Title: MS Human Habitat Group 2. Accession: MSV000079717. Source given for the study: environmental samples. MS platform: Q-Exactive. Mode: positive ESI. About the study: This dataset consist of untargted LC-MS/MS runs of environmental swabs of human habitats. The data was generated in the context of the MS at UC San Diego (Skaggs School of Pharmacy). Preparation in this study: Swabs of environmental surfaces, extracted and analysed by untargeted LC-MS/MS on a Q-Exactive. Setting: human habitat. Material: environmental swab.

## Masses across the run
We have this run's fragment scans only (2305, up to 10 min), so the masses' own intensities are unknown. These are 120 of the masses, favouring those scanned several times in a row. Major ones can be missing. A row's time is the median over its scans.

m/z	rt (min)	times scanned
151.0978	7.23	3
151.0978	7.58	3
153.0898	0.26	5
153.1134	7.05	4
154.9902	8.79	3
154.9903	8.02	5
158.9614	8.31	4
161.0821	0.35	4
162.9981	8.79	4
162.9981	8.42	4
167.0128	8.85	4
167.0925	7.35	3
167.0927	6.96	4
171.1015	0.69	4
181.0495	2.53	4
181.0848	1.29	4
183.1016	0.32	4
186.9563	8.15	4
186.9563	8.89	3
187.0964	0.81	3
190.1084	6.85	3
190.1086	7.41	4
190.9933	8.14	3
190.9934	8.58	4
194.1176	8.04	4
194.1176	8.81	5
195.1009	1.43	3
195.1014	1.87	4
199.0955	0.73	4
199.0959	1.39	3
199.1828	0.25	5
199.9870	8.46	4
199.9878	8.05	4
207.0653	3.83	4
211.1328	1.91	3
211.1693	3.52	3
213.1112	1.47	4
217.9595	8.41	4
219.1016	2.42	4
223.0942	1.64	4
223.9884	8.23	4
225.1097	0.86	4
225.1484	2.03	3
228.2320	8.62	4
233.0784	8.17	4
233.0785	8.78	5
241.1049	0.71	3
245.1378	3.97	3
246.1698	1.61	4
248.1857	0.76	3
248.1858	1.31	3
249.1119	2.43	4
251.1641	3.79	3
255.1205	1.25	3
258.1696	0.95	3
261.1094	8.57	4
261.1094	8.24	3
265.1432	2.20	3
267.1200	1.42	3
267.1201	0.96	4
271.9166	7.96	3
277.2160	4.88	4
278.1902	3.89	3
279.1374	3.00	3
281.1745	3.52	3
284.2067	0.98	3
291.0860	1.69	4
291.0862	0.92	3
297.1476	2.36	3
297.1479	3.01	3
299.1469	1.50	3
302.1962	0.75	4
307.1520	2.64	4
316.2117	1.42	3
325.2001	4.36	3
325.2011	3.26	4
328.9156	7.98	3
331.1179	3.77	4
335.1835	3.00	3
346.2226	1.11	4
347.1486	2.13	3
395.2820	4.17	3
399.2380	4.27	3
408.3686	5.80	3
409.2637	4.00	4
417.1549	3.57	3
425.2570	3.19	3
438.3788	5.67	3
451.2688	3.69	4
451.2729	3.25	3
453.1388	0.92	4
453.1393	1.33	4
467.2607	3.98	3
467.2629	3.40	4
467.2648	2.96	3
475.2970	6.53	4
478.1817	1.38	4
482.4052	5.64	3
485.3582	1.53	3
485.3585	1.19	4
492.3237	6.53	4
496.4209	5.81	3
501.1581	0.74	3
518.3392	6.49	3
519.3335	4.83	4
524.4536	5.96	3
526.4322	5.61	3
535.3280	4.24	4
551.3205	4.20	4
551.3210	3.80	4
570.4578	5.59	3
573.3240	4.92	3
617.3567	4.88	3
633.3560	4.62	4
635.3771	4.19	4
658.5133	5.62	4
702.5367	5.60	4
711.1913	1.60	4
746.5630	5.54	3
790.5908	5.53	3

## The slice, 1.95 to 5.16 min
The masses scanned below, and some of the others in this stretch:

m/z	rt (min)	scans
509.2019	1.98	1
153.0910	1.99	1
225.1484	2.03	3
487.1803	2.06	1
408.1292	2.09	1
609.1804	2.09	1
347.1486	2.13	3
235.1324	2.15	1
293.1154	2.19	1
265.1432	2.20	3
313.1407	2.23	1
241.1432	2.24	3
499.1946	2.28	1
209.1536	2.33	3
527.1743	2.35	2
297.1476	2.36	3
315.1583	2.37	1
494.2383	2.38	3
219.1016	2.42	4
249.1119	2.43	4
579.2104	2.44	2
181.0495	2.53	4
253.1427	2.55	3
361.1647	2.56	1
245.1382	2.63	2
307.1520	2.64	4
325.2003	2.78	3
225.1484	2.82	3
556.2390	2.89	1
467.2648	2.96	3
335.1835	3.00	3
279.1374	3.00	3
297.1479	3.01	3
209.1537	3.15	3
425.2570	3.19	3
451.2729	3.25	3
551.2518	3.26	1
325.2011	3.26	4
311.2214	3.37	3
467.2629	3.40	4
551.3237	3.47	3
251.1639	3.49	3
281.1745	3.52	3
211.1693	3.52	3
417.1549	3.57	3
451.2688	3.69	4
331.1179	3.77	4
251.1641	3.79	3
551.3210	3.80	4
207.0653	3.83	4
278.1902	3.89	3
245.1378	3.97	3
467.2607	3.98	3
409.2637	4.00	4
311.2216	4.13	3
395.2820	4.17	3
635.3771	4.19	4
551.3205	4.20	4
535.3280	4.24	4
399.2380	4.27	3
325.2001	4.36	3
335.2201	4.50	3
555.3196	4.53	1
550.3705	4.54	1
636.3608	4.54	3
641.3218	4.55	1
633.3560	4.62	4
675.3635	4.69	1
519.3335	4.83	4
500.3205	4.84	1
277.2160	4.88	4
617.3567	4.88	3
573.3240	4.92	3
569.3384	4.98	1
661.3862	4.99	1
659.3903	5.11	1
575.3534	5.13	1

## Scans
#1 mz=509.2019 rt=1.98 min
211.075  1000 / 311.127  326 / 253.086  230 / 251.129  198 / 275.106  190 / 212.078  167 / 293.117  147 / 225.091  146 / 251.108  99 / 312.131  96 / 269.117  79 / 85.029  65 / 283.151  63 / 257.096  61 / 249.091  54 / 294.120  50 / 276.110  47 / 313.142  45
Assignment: Ion C25H33O11+, likely [M+H]+ of C25H32O11; structure open.
Peaks:
m/z 85.029 C4H5O2+
m/z 211.075 C14H11O2+
m/z 225.091 C15H13O2+
m/z 249.091 C17H13O2+
m/z 253.086 C16H13O3+
m/z 257.096 C19H13O+
m/z 269.117 C17H17O3+
m/z 275.106 C19H15O2+
m/z 311.127 C19H19O4+

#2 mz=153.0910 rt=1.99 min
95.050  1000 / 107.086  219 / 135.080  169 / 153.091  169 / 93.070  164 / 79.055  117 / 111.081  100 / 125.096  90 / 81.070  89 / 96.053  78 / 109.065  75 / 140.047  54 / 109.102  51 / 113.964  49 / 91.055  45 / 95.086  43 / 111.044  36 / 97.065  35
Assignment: The ion is C9H13O2+.
Peaks:
m/z 79.055 C6H7+ (C3H6O2 lost)
m/z 81.070 C6H9+ (C3H4O2 lost)
m/z 91.055 C7H7+ (C2H6O2 lost)
m/z 93.070 C7H9+ (C2H4O2 lost)
m/z 95.050 C6H7O+ (C3H6O lost)
m/z 95.086 C7H11+ (C2H2O2 lost)
m/z 107.086 C8H11+ (CH2O2 lost)
m/z 109.065 C7H9O+ (C2H4O lost)
m/z 109.102 C8H13+ (CO2 lost)
m/z 111.081 C7H11O+ (C2H2O lost)
m/z 153.091 C9H13O2+ precursor

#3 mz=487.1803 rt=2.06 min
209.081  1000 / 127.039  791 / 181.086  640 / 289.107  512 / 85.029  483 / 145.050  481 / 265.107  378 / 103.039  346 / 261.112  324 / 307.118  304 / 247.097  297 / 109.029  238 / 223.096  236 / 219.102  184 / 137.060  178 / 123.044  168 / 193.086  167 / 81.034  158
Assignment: The ion is C22H31O12+.
Peaks:
m/z 81.034 C5H5O+
m/z 85.029 C4H5O2+
m/z 103.039 C4H7O3+
m/z 109.029 C6H5O2+
m/z 123.044 C7H7O2+
m/z 127.039 C6H7O3+
m/z 137.060 C8H9O2+
m/z 145.050 C6H9O4+
m/z 181.086 C10H13O3+
m/z 193.086 C11H13O3+
m/z 209.081 C11H13O4+
m/z 219.102 C13H15O3+
m/z 223.096 C12H15O4+
m/z 247.097 C14H15O4+
m/z 261.112 C15H17O4+
m/z 265.107 C14H17O5+
m/z 289.107 C16H17O5+
m/z 307.118 C16H19O6+

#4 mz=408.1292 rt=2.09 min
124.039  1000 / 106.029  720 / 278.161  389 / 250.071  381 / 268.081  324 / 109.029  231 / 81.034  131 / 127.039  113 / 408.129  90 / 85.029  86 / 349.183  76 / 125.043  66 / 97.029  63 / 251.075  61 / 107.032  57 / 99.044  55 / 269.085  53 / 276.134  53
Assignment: Ion C19H22NO9+, likely [M+H]+ of C19H21NO9; structure open. Likely class: Organooxygen compounds.
Peaks:
m/z 81.034 C5H5O+
m/z 85.029 C4H5O2+
m/z 97.029 C5H5O2+
m/z 99.044 C5H7O2+
m/z 106.029 C6H4NO+
m/z 109.029 C6H5O2+
m/z 124.039 C6H6NO2+
m/z 127.039 C6H7O3+
m/z 250.071 C12H12NO5+
m/z 268.081 C12H14NO6+
m/z 408.129 C19H22NO9+ precursor
Ranked candidates for C19H21NO9 [M+H]+:
COc1cc(O)ccc1OC1OC(COC(=O)c2cccnc2)C(O)C(O)C1O (in silico), p=0.07
COc1cc(OC2OC(COC(=O)c3cccnc3)C(O)C(O)C2O)ccc1O (in silico), p=0.03
other, p=0.90

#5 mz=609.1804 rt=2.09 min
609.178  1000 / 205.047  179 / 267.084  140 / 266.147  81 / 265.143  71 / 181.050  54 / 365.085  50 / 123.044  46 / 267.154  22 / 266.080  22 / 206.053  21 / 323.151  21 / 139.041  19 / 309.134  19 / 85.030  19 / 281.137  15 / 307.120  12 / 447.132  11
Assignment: Ion C26H34NaO15+, likely [M+Na]+ of C26H34O15; structure open. Likely class: Tannins.
Peaks:
m/z 123.044 C7H7O2+
m/z 181.050 C9H9O4+
m/z 205.047 C9H10NaO4+
m/z 265.143 C15H21O4+
m/z 267.084 C11H16NaO6+
m/z 281.137 C13H22NaO5+
m/z 309.134 C16H21O6+
m/z 365.085 C15H18NaO9+
m/z 609.178 C26H34NaO15+ precursor
Ranked candidates for C26H34O15 [M+Na]+:
COc1cc(C(=O)OCC2OC(OC(CO)C(O)c3cc(OC)c(O)c(OC)c3)C(O)C(O)C2O)cc(OC)c1O, p=0.31
COc1cc(C(=O)OCC2OC(Oc3c(OC)cc(C(O)C(O)CO)cc3OC)C(O)C(O)C2O)cc(OC)c1O (in silico), p=0.11
other, p=0.58

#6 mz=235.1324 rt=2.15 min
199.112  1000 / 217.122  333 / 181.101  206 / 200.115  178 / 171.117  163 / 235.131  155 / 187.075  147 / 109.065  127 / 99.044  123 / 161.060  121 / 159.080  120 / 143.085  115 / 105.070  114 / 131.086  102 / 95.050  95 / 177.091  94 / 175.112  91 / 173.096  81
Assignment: The ion is C14H19O3+.
Peaks:
m/z 95.050 C6H7O+
m/z 99.044 C5H7O2+
m/z 105.070 C8H9+
m/z 109.065 C7H9O+
m/z 131.086 C10H11+
m/z 143.085 C11H11+ (C3H8O3 lost)
m/z 159.080 C11H11O+ (C3H8O2 lost)
m/z 161.060 C10H9O2+ (C4H10O lost)
m/z 171.117 C13H15+ (CH2O2 + H2O lost)
m/z 173.096 C12H13O+ (C2H6O2 lost)
m/z 175.112 C12H15O+ (C2H4O2 lost)
m/z 177.091 C11H13O2+ (C3H6O lost)
m/z 181.101 C14H13+ (3 H2O lost)
m/z 187.075 C12H11O2+
m/z 199.112 C14H15O+ (2 H2O lost)
m/z 217.122 C14H17O2+ (H2O lost)
m/z 235.131 C14H19O3+ precursor

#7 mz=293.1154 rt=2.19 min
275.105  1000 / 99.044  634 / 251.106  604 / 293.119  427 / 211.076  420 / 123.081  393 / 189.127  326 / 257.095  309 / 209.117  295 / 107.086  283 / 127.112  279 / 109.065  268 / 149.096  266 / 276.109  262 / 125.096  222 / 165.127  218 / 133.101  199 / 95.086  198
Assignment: Ion C19H17O3+, likely [M+H]+ of C19H16O3; structure open.
Peaks:
m/z 95.086 C7H11+
m/z 99.044 C5H7O2+
m/z 107.086 C8H11+
m/z 109.065 C7H9O+
m/z 211.076 C14H11O2+ (C5H6O lost)
m/z 251.106 C17H15O2+ (C2H2O lost)
m/z 257.095 C19H13O+ (2 H2O lost)
m/z 293.119 C19H17O3+ precursor

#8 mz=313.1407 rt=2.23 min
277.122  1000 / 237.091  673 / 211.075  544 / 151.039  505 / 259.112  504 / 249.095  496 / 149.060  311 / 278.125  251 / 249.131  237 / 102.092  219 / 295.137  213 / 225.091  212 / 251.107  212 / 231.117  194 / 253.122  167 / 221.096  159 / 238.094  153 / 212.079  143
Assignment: Small ions: 102.092 C5H12NO+. Formula: undetermined. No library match.

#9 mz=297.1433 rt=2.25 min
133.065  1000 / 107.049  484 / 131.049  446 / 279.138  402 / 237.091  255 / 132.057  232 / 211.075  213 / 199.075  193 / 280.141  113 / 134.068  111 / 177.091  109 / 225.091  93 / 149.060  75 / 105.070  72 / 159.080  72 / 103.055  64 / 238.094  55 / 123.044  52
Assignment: Small ions: 123.044 C7H7O2+, 107.049 C7H7O+, 105.070 C8H9+, 103.055 C8H7+. Tentative formulas, best first: C14H21N2O5+, score 0.08. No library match.

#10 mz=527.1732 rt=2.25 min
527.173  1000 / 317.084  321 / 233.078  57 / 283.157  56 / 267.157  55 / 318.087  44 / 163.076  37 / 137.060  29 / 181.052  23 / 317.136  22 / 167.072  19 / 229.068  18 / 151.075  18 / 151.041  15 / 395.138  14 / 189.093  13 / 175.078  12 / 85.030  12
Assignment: Ion C22H32NaO13+, likely [M+Na]+ of C22H32O13; structure open.
Peaks:
m/z 137.060 C8H9O2+
m/z 151.075 C9H11O2+
m/z 163.076 C10H11O2+
m/z 229.068 C8H14NaO6+
m/z 233.078 C11H14NaO4+
m/z 267.157 C13H24NaO4+
m/z 317.084 C11H18NaO9+
m/z 317.136 C16H22NaO5+
m/z 527.173 C22H32NaO13+ precursor
Ranked candidates for C22H32O13 [M+Na]+:
COc1cc(C=CCO)cc(OC)c1OC1OC(COC2OCC(O)(CO)C2O)C(O)C(O)C1O, p=0.18
other, p=0.82

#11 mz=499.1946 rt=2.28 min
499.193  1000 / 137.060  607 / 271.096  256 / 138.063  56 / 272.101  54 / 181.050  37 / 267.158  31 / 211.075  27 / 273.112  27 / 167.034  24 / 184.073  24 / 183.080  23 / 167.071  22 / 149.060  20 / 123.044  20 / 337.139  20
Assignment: Ion C25H32NaO9+, likely [M+Na]+ of C25H32O9; structure open. This ion alone may not settle the call.
Peaks:
m/z 137.060 C8H9O2+
m/z 167.034 C8H7O4+
m/z 181.050 C9H9O4+
m/z 211.075 C14H11O2+
m/z 267.158 C13H24NaO4+
m/z 271.096 C16H15O4+
m/z 273.112 C16H17O4+
m/z 499.193 C25H32NaO9+ precursor

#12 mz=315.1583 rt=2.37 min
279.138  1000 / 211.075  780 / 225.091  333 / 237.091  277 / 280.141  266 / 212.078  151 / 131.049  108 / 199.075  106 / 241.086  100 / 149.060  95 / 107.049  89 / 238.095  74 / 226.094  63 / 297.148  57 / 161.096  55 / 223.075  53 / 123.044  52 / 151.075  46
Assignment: Tentatively Oc1ccc2cc1Oc1ccc(cc1)CCC(O)CC(O)CC2 or a related isomer (C19H22O4, [M+H]+).
Peaks:
m/z 107.049 C7H7O+
m/z 123.044 C7H7O2+
m/z 131.049 C9H7O+
m/z 149.060 C9H9O2+
m/z 151.075 C9H11O2+
m/z 161.096 C11H13O+
m/z 199.075 C13H11O2+
m/z 211.075 C14H11O2+
m/z 225.091 C15H13O2+ (C4H10O2 lost)
m/z 237.091 C16H13O2+
m/z 241.086 C15H13O3+ (C4H10O lost)
m/z 279.138 C19H19O2+ (2 H2O lost)
m/z 297.148 C19H21O3+ (H2O lost)
Ranked candidates for C19H22O4 [M+H]+:
Oc1ccc2cc1Oc1ccc(cc1)CCC(O)CC(O)CC2, p=0.32
Oc1ccc2cc1Oc1ccc(cc1)CCCCC(O)C(O)C2 (in silico), p=0.04
Oc1ccc2cc1Oc1ccc(cc1)C(O)CCCC(O)CC2, p=0.04
Oc1ccc2cc1Oc1ccc(cc1)C(O)CC(O)CCCC2, p=0.03
other, p=0.57

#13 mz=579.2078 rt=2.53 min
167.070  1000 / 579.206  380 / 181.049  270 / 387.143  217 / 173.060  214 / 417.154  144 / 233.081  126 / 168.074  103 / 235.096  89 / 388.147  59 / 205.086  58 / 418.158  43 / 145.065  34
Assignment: The ion is C28H35O13+.
Peaks:
m/z 167.070 C9H11O3+
m/z 173.060 C11H9O2+
m/z 181.049 C9H9O4+
m/z 205.086 C12H13O3+
m/z 233.081 C13H13O4+
m/z 235.096 C13H15O4+
m/z 387.143 C21H23O7+
m/z 417.154 C22H25O8+
m/z 579.206 C28H35O13+ precursor
Ranked candidates for C28H36O14 [M+H-H2O]+:
COc1cc(C2OCC3(OC4OC(CO)C(O)C(O)C4O)C(c4cc(OC)c(O)c(OC)c4)OCC23)cc(OC)c1O, p=0.15
other, p=0.85

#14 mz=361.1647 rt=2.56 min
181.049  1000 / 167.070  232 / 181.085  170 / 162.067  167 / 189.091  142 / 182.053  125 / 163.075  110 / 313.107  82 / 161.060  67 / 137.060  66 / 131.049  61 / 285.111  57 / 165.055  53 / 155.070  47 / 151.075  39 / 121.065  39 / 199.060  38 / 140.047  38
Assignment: Ion C20H25O6+, likely [M+H]+ of C20H24O6; structure open.
Peaks:
m/z 131.049 C9H7O+
m/z 137.060 C8H9O2+
m/z 155.070 C8H11O3+
m/z 161.060 C10H9O2+
m/z 162.067 C10H10O2+•
m/z 163.075 C10H11O2+
m/z 165.055 C9H9O3+
m/z 167.070 C9H11O3+
m/z 181.049 C9H9O4+
m/z 189.091 C12H13O2+
m/z 285.111 C17H17O4+ (C3H8O2 lost)
m/z 313.107 C18H17O5+

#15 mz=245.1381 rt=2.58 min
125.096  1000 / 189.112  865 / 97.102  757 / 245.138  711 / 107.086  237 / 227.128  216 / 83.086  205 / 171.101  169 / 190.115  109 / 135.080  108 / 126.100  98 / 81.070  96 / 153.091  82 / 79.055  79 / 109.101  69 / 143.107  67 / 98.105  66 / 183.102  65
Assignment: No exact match. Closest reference: Azelaic acid, O=C(O)CCCCCCCC(=O)O ([M+H]+ 189.1121), shifted by +56.0262 (+C3H4O). Likely C12H20O5, observed as [M+H]+. Treat the relationship as a lead only.
Peaks:
m/z 79.055 C6H7+
m/z 81.070 C6H9+
m/z 83.086 C6H11+
m/z 97.102 C7H13+
m/z 107.086 C8H11+
m/z 109.101 C8H13+
m/z 143.107 C8H15O2+
m/z 153.091 C9H13O2+ (C3H8O3 lost)
m/z 171.101 C9H15O3+ (C3H6O2 lost)
m/z 189.112 C9H17O4+ (C3H4O lost)
m/z 227.128 C12H19O4+ (H2O lost)
m/z 245.138 C12H21O5+ precursor

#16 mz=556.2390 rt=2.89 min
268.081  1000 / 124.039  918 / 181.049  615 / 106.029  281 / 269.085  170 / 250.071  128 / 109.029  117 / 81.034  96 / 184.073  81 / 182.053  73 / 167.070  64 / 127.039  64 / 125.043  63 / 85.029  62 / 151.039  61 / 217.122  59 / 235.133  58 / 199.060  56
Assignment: Tentative formulas, best first: C26H38NO12+, score 0.87. If right, neutral C26H34O12, [M+NH4]+. Under C26H38NO12+: assigned ions: 268.081 C12H14NO6+, 250.071 C12H12NO5+, 235.133 C14H19O3+, 217.122 C14H17O2+, 199.060 C9H11O5+, 181.049 C9H9O4+, 167.070 C9H11O3+, 151.039 C8H7O3+, 127.039 C6H7O3+, 109.029 C6H5O2+, 85.029 C4H5O2+, 81.034 C5H5O+. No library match.

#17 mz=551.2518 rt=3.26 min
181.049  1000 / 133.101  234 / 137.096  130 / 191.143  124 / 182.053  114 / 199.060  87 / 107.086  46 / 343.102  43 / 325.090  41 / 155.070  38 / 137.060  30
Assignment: Small ions: 137.096 C9H13O+, 133.101 C10H13+. Formula: undetermined. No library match.

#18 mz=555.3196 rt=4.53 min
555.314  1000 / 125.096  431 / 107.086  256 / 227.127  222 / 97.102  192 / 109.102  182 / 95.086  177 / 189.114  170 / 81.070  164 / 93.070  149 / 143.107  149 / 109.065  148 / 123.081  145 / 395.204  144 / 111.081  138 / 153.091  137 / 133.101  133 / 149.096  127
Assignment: Small ions: 143.107 C8H15O2+, 133.101 C10H13+, 111.081 C7H11O+, 109.102 C8H13+, 109.065 C7H9O+, 107.086 C8H11+, 97.102 C7H13+, 95.086 C7H11+, 93.070 C7H9+, 81.070 C6H9+. Formula: undetermined. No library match.

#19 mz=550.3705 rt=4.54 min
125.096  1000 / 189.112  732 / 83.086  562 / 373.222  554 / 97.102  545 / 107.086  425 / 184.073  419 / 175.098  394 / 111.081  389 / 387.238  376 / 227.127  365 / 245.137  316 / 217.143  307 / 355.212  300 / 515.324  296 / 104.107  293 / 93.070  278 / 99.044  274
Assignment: Small ions: 111.081 C7H11O+, 107.086 C8H11+, 104.107 C5H14NO+, 99.044 C5H7O2+, 97.102 C7H13+, 93.070 C7H9+, 83.086 C6H11+. Commonly read as 104.107 (choline), though other structures fit. Tentative formulas, best first: C29H53NNaO7+, score 0.12. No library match.

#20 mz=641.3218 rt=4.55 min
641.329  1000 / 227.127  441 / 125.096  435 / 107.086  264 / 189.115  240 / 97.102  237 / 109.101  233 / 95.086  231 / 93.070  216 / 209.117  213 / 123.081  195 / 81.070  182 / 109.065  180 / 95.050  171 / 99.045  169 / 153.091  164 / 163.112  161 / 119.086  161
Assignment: Small ions: 163.112 C11H15O+, 119.086 C9H11+, 109.101 C8H13+, 109.065 C7H9O+, 107.086 C8H11+, 99.045 C5H7O2+, 97.102 C7H13+, 95.086 C7H11+, 95.050 C6H7O+, 93.070 C7H9+, 81.070 C6H9+. Tentative formulas, best first: C38H45N2O7+, score 0.16. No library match.

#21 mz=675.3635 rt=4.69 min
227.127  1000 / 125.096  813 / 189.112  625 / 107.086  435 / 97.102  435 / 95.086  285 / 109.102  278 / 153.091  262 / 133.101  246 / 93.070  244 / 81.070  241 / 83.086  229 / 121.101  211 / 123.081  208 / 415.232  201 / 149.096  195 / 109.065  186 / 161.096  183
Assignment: Small ions: 133.101 C10H13+, 109.102 C8H13+, 109.065 C7H9O+, 107.086 C8H11+, 97.102 C7H13+, 95.086 C7H11+, 93.070 C7H9+, 83.086 C6H11+, 81.070 C6H9+. Tentative formulas, best first: C39H51N2O8+, score 0.13. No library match.

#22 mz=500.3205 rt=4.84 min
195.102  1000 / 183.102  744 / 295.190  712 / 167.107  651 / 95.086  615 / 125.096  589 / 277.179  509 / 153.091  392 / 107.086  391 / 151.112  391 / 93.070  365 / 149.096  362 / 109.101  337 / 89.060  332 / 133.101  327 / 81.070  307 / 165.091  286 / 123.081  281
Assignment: The ion is C26H46NO8+. A better scan would help confirm this.
Peaks:
m/z 81.070 C6H9+
m/z 89.060 C4H9O2+
m/z 93.070 C7H9+
m/z 95.086 C7H11+
m/z 107.086 C8H11+
m/z 109.101 C8H13+
m/z 133.101 C10H13+
m/z 151.112 C10H15O+
m/z 153.091 C9H13O2+
m/z 165.091 C10H13O2+
m/z 167.107 C10H15O2+
m/z 183.102 C10H15O3+
m/z 195.102 C11H15O3+
m/z 277.179 C17H25O3+
m/z 295.190 C17H27O4+

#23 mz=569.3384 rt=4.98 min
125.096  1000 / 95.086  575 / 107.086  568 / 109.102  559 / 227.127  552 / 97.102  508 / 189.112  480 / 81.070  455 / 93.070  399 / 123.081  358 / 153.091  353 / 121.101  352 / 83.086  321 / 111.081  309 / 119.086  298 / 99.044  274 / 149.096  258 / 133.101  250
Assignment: Small ions: 133.101 C10H13+, 119.086 C9H11+, 111.081 C7H11O+, 109.102 C8H13+, 107.086 C8H11+, 99.044 C5H7O2+, 97.102 C7H13+, 95.086 C7H11+, 93.070 C7H9+, 83.086 C6H11+, 81.070 C6H9+. Tentative formulas, best first: C34H50O5P+, score 0.17. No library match.

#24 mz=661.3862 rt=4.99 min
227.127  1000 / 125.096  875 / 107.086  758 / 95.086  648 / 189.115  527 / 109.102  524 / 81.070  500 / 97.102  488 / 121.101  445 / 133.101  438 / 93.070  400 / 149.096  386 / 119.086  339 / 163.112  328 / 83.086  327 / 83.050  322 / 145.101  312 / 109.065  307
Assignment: Small ions: 163.112 C11H15O+, 145.101 C11H13+, 133.101 C10H13+, 119.086 C9H11+, 109.102 C8H13+, 109.065 C7H9O+, 107.086 C8H11+, 97.102 C7H13+, 95.086 C7H11+, 93.070 C7H9+, 83.086 C6H11+, 83.050 C5H7O+, 81.070 C6H9+. Formula: undetermined. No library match.

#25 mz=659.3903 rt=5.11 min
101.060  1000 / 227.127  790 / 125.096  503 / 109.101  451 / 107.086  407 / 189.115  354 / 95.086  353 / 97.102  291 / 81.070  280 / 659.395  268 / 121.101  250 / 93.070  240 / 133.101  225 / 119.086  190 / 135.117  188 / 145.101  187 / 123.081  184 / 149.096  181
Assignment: Small ions: 145.101 C11H13+, 135.117 C10H15+, 133.101 C10H13+, 119.086 C9H11+, 109.101 C8H13+, 107.086 C8H11+, 101.060 C5H9O2+, 97.102 C7H13+, 95.086 C7H11+, 93.070 C7H9+, 81.070 C6H9+. Tentative formulas, best first: C36H55N2O9+, score 0.21. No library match.

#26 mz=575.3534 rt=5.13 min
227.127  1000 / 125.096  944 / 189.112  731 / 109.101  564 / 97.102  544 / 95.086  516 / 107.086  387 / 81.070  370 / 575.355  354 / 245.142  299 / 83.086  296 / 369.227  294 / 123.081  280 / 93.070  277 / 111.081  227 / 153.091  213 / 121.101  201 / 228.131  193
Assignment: Small ions: 111.081 C7H11O+, 109.101 C8H13+, 107.086 C8H11+, 97.102 C7H13+, 95.086 C7H11+, 93.070 C7H9+, 83.086 C6H11+, 81.070 C6H9+. Tentative formulas, best first: C28H51N2O10+, score 0.44. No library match.

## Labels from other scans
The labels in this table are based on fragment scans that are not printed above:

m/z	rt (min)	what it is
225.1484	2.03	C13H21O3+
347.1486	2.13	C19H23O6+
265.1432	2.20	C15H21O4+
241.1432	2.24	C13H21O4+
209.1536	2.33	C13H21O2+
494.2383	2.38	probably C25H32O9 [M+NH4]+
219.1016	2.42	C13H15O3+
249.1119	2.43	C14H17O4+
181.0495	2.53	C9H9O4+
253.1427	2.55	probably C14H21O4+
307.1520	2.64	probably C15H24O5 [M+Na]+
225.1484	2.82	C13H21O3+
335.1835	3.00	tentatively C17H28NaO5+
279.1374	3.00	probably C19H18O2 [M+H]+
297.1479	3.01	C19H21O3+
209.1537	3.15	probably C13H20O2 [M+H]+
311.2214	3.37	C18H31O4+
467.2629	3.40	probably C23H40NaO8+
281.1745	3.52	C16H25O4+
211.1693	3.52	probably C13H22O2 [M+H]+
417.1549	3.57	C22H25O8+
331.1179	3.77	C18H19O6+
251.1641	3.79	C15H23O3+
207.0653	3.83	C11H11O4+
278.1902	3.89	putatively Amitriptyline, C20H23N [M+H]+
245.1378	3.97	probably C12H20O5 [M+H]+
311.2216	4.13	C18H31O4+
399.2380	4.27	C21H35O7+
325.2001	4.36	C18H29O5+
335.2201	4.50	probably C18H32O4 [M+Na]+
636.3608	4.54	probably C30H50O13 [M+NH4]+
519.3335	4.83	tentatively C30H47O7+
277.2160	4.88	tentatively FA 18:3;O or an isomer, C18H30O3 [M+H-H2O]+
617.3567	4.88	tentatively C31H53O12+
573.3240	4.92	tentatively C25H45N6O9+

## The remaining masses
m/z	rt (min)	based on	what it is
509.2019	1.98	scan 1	probably C25H32O11 [M+H]+
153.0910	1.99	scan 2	C9H13O2+
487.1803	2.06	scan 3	C22H31O12+
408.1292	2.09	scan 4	probably C19H21NO9 [M+H]+
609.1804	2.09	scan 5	probably C26H34O15 [M+Na]+
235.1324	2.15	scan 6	C14H19O3+
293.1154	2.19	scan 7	probably C19H16O3 [M+H]+
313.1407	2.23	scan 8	unknown
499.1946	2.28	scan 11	probably C25H32O9 [M+Na]+
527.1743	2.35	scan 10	probably C22H32O13 [M+Na]+
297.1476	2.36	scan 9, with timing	probably [M+H-H2O]+ of the molecule that gives 315.1583 (tentatively Oc1ccc2cc1Oc1ccc(cc1)CCC(O)CC(O)CC2 or an isomer)
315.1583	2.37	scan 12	tentatively Oc1ccc2cc1Oc1ccc(cc1)CCC(O)CC(O)CC2 or an isomer, C19H22O4 [M+H]+
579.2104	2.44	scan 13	C28H35O13+
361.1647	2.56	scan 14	probably C20H24O6 [M+H]+
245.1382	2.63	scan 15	probably C12H20O5 [M+H]+
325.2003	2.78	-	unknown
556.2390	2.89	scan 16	unknown
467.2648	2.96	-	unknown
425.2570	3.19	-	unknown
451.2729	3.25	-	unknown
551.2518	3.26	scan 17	unknown
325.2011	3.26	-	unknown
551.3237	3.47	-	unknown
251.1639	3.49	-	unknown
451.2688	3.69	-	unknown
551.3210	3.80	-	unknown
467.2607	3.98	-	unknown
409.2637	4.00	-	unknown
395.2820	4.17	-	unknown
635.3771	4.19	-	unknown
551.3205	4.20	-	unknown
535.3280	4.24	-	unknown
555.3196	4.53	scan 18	unknown
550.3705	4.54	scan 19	unknown
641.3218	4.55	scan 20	unknown
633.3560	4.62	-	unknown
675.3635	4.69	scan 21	unknown
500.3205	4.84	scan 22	probably C26H46NO8+
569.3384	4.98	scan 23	unknown
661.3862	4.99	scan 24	unknown
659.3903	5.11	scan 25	unknown
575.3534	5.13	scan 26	unknown

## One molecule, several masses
- At 2.37 min, 2 masses probably come from one molecule, tentatively Oc1ccc2cc1Oc1ccc(cc1)CCC(O)CC(O)CC2 or an isomer (C19H22O4): 315.1583 [M+H]+ and 297.1476 [M+H-H2O]+.